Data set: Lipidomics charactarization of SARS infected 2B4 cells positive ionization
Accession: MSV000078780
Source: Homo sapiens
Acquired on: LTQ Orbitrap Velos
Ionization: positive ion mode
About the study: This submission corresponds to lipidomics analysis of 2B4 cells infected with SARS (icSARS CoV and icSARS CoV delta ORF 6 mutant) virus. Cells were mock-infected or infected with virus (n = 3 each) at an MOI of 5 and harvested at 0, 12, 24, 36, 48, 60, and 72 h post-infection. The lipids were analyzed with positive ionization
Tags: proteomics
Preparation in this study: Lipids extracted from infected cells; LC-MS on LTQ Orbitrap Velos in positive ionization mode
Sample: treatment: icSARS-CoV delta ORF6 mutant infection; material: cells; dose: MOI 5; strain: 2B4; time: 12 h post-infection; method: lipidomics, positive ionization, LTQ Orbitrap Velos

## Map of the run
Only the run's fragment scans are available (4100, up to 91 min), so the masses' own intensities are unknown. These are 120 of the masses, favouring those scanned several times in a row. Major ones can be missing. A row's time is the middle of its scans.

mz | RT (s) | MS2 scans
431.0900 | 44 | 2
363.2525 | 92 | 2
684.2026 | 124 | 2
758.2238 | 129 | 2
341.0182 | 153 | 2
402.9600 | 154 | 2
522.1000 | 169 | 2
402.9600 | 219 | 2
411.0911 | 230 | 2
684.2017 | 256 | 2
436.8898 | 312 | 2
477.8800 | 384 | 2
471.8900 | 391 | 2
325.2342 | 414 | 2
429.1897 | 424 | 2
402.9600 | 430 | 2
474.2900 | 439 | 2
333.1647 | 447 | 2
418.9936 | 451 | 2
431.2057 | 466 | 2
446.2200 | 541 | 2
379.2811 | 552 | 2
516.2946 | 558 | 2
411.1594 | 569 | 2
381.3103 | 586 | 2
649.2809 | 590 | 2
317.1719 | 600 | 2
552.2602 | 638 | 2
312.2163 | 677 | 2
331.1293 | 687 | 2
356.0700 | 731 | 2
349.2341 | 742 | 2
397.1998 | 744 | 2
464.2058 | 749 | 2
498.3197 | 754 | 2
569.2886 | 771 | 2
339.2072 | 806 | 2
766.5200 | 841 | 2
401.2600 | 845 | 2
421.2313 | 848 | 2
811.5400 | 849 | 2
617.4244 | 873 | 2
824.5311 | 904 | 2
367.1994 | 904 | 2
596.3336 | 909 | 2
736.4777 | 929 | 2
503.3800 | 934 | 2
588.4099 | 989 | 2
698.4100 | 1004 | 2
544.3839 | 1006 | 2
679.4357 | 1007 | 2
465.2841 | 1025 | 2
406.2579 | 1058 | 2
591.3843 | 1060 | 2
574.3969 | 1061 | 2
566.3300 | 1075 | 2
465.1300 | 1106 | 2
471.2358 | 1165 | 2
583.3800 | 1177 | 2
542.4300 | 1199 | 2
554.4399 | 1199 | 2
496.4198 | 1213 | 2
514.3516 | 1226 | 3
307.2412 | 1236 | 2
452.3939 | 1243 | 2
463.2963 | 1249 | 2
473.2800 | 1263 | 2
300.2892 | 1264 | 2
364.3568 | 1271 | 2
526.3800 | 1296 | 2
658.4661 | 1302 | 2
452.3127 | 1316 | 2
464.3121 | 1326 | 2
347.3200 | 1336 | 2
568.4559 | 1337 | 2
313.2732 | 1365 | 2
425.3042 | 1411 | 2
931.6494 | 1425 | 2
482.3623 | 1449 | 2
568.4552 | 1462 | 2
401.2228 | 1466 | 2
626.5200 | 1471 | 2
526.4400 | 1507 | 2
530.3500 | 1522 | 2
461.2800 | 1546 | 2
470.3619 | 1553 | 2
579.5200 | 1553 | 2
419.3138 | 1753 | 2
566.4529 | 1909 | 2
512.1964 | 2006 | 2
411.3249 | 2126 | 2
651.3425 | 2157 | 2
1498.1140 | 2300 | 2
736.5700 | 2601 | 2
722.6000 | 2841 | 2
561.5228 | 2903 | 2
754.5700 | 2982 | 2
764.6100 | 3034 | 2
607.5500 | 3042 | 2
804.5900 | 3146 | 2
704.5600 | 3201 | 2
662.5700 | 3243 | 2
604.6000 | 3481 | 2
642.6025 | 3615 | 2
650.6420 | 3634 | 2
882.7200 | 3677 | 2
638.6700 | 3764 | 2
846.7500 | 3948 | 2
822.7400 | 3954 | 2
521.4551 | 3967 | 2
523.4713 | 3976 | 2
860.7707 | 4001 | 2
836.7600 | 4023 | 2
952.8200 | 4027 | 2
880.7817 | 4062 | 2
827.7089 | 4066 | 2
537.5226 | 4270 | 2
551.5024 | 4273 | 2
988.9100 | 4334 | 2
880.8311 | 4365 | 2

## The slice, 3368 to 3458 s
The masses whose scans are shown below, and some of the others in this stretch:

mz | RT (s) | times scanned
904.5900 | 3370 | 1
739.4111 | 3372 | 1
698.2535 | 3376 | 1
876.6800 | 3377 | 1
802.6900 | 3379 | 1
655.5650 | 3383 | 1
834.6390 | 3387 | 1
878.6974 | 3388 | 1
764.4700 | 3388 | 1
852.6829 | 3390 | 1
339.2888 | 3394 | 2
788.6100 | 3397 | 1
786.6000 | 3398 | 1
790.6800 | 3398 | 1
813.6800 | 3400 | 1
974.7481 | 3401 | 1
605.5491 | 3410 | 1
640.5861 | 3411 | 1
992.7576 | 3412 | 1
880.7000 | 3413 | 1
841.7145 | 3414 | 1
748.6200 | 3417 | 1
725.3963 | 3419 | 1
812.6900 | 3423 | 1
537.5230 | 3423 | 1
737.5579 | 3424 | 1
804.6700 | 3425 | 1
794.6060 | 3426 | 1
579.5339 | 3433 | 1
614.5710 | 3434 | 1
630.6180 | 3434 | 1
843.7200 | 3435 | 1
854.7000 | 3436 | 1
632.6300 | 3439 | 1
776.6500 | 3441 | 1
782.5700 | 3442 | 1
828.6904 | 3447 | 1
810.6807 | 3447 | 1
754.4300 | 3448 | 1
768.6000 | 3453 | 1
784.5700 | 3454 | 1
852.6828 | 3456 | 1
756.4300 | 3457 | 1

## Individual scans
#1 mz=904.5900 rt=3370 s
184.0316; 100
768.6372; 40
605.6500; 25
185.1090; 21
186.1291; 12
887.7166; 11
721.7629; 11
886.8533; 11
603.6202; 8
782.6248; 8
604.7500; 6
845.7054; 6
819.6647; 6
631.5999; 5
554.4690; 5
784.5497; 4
Ion formula probably C47H87NO13P+. A better scan would help confirm this.
Annotated peaks: 554.4690 = C33H65NO3P+; 631.5999 = C42H79O3+; 768.6372 = C45H86NO8+; 784.5497 = C43H79NO9P+

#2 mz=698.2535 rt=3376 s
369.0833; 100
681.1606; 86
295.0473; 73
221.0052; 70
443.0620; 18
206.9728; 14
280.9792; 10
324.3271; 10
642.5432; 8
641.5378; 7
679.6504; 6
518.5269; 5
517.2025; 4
Likely siloxane background ion. A better scan would help confirm this.

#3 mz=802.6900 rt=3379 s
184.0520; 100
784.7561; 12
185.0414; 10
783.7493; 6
Ion formula probably C50H92NO6+. A better scan would help confirm this.
Annotated peaks: 184.0520 = C12H8O2+•

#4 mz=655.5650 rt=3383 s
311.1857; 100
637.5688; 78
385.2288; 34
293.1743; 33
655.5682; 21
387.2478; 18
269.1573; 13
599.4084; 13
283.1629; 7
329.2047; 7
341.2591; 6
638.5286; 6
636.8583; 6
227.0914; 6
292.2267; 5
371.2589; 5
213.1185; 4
Ion formula probably C43H75O4+. A better scan would help confirm this. Some main peaks are unassigned, so the spectrum may be mixed.

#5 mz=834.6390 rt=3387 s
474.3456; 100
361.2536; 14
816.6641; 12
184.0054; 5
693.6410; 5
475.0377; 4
Ion formula probably C49H89NO7P+. A better scan would help confirm this.
Annotated peaks: 361.2536 = C26H33O+

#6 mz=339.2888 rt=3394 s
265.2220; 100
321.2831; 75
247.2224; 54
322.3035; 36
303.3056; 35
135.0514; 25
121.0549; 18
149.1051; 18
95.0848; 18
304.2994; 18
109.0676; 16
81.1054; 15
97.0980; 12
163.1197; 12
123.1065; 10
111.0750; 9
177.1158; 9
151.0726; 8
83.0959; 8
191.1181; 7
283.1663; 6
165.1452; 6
Ion formula probably C21H39O3+. Some main peaks are unassigned, so the spectrum may be mixed.

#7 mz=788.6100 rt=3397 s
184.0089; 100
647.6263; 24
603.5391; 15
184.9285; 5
Ion formula probably C44H87NO8P+. A better scan would help confirm this.

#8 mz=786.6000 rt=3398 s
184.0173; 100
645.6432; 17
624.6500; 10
Ion formula probably C44H85NO8P+. A better scan would help confirm this.

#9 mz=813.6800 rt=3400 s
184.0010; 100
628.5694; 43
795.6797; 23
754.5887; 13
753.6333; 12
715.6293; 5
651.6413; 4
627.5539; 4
C47H94N2O6P+; most likely C47H93N2O6P as [M+H]+. No structure assigned. A better scan would help confirm this.
Annotated peaks: 184.0010 = C3H7NO6P+

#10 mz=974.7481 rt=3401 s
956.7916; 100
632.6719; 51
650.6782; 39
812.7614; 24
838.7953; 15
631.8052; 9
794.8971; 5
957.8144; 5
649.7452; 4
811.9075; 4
Ion formula probably C54H104NO13+. A better scan would help confirm this. Some main peaks are unassigned, so the spectrum may be mixed.

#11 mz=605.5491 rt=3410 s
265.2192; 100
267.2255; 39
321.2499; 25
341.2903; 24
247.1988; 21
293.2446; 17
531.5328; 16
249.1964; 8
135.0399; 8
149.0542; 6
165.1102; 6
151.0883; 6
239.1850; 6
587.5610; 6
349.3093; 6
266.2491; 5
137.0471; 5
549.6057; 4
Ion formula probably C39H73O4+. A better scan would help confirm this.

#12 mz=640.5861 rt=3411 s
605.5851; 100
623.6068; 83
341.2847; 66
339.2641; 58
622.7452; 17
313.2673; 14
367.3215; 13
Likely inorganic or metal-containing ion.

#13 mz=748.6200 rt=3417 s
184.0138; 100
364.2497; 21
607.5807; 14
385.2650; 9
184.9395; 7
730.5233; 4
Ion formula probably C42H87NO7P+. Likely class: Glycerophospholipids. A better scan would help confirm this.
Annotated peaks: 364.2497 = C21H34NO4+

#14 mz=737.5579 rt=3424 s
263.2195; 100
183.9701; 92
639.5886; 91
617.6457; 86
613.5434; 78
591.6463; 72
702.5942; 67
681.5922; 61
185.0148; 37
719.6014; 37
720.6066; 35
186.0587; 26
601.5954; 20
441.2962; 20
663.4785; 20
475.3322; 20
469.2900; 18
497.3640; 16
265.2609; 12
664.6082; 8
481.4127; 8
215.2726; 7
Ion formula probably C42H78N2O6P+. A better scan would help confirm this.

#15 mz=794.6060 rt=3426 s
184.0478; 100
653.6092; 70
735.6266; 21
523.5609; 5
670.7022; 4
Ion formula probably C46H85NO7P+. A better scan would help confirm this.

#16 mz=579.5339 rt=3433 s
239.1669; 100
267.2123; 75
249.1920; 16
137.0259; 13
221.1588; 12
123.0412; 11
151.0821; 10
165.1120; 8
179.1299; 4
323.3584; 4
The ion is C37H71O4+. A better scan would help confirm this.

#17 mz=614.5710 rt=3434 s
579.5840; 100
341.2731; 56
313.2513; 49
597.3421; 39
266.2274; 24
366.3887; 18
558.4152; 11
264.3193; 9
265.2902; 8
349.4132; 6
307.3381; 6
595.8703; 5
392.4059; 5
Ion formula probably C37H76NO5+. A better scan would help confirm this.

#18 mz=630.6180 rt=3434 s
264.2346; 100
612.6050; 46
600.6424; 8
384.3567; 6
Ion formula probably C42H80NO2+. A better scan would help confirm this.

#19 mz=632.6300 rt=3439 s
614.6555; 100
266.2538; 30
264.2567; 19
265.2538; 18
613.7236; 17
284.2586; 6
Ion formula probably C42H82NO2+. A better scan would help confirm this. Some main peaks are unassigned, so the spectrum may be mixed.

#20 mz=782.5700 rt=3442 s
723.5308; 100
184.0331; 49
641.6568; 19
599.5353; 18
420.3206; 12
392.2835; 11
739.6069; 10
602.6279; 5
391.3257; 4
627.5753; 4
Tentatively the lipid PC 34:1 (C42H82NO8P, [M+Na]+). A better scan would help confirm this.
Annotated peaks: 599.5353 = C38H72NaO3+

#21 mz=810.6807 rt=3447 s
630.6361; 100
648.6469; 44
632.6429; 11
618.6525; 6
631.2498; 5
The ion is C48H92NO8+. A better scan would help confirm this.

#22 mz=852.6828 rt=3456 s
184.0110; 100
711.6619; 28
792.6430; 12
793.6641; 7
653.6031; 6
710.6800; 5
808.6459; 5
Ion formula probably C50H95NO7P+. A better scan would help confirm this.

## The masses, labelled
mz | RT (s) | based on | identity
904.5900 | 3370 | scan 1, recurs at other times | tentatively C47H87NO13P+ (perhaps background, or a peak's tail)
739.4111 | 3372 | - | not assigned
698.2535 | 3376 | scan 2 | probably a siloxane background ion
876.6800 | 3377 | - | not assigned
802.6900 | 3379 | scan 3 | tentatively C50H92NO6+
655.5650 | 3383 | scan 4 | tentatively C43H75O4+ (the spectrum may be mixed)
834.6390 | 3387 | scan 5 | tentatively C49H89NO7P+
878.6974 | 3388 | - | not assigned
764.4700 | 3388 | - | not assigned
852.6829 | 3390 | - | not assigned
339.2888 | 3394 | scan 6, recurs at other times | tentatively C21H39O3+ (the spectrum may be mixed) (perhaps background, or a peak's tail)
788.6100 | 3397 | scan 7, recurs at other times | tentatively C44H87NO8P+ (perhaps background, or a peak's tail)
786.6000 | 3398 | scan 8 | tentatively C44H85NO8P+
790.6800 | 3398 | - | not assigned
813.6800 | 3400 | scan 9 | probably C47H93N2O6P [M+H]+
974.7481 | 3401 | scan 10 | tentatively C54H104NO13+ (the spectrum may be mixed)
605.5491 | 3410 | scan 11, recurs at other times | tentatively C39H73O4+ (perhaps background, or a peak's tail)
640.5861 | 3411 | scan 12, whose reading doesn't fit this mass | not assigned
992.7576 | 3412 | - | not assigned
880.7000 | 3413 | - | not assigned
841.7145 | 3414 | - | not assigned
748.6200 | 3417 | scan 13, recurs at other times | tentatively C42H87NO7P+ (perhaps background, or a peak's tail)
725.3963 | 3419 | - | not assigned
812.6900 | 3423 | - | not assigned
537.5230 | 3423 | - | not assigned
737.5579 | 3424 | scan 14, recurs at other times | tentatively C42H78N2O6P+ (perhaps background, or a peak's tail)
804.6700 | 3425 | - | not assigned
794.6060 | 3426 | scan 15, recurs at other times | tentatively C46H85NO7P+ (perhaps background, or a peak's tail)
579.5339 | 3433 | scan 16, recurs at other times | probably C37H71O4+ (perhaps background, or a peak's tail)
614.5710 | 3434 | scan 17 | tentatively C37H76NO5+
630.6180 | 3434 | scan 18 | tentatively C42H80NO2+
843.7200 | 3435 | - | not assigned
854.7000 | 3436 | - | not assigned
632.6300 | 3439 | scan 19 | tentatively C42H82NO2+ (the spectrum may be mixed)
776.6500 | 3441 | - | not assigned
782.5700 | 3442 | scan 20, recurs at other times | tentatively PC 34:1, C42H82NO8P [M+Na]+ (perhaps background, or a peak's tail)
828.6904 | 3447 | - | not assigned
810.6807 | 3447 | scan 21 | probably C48H92NO8+
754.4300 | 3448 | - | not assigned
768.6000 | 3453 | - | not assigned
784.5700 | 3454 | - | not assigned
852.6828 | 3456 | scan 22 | tentatively C50H95NO7P+
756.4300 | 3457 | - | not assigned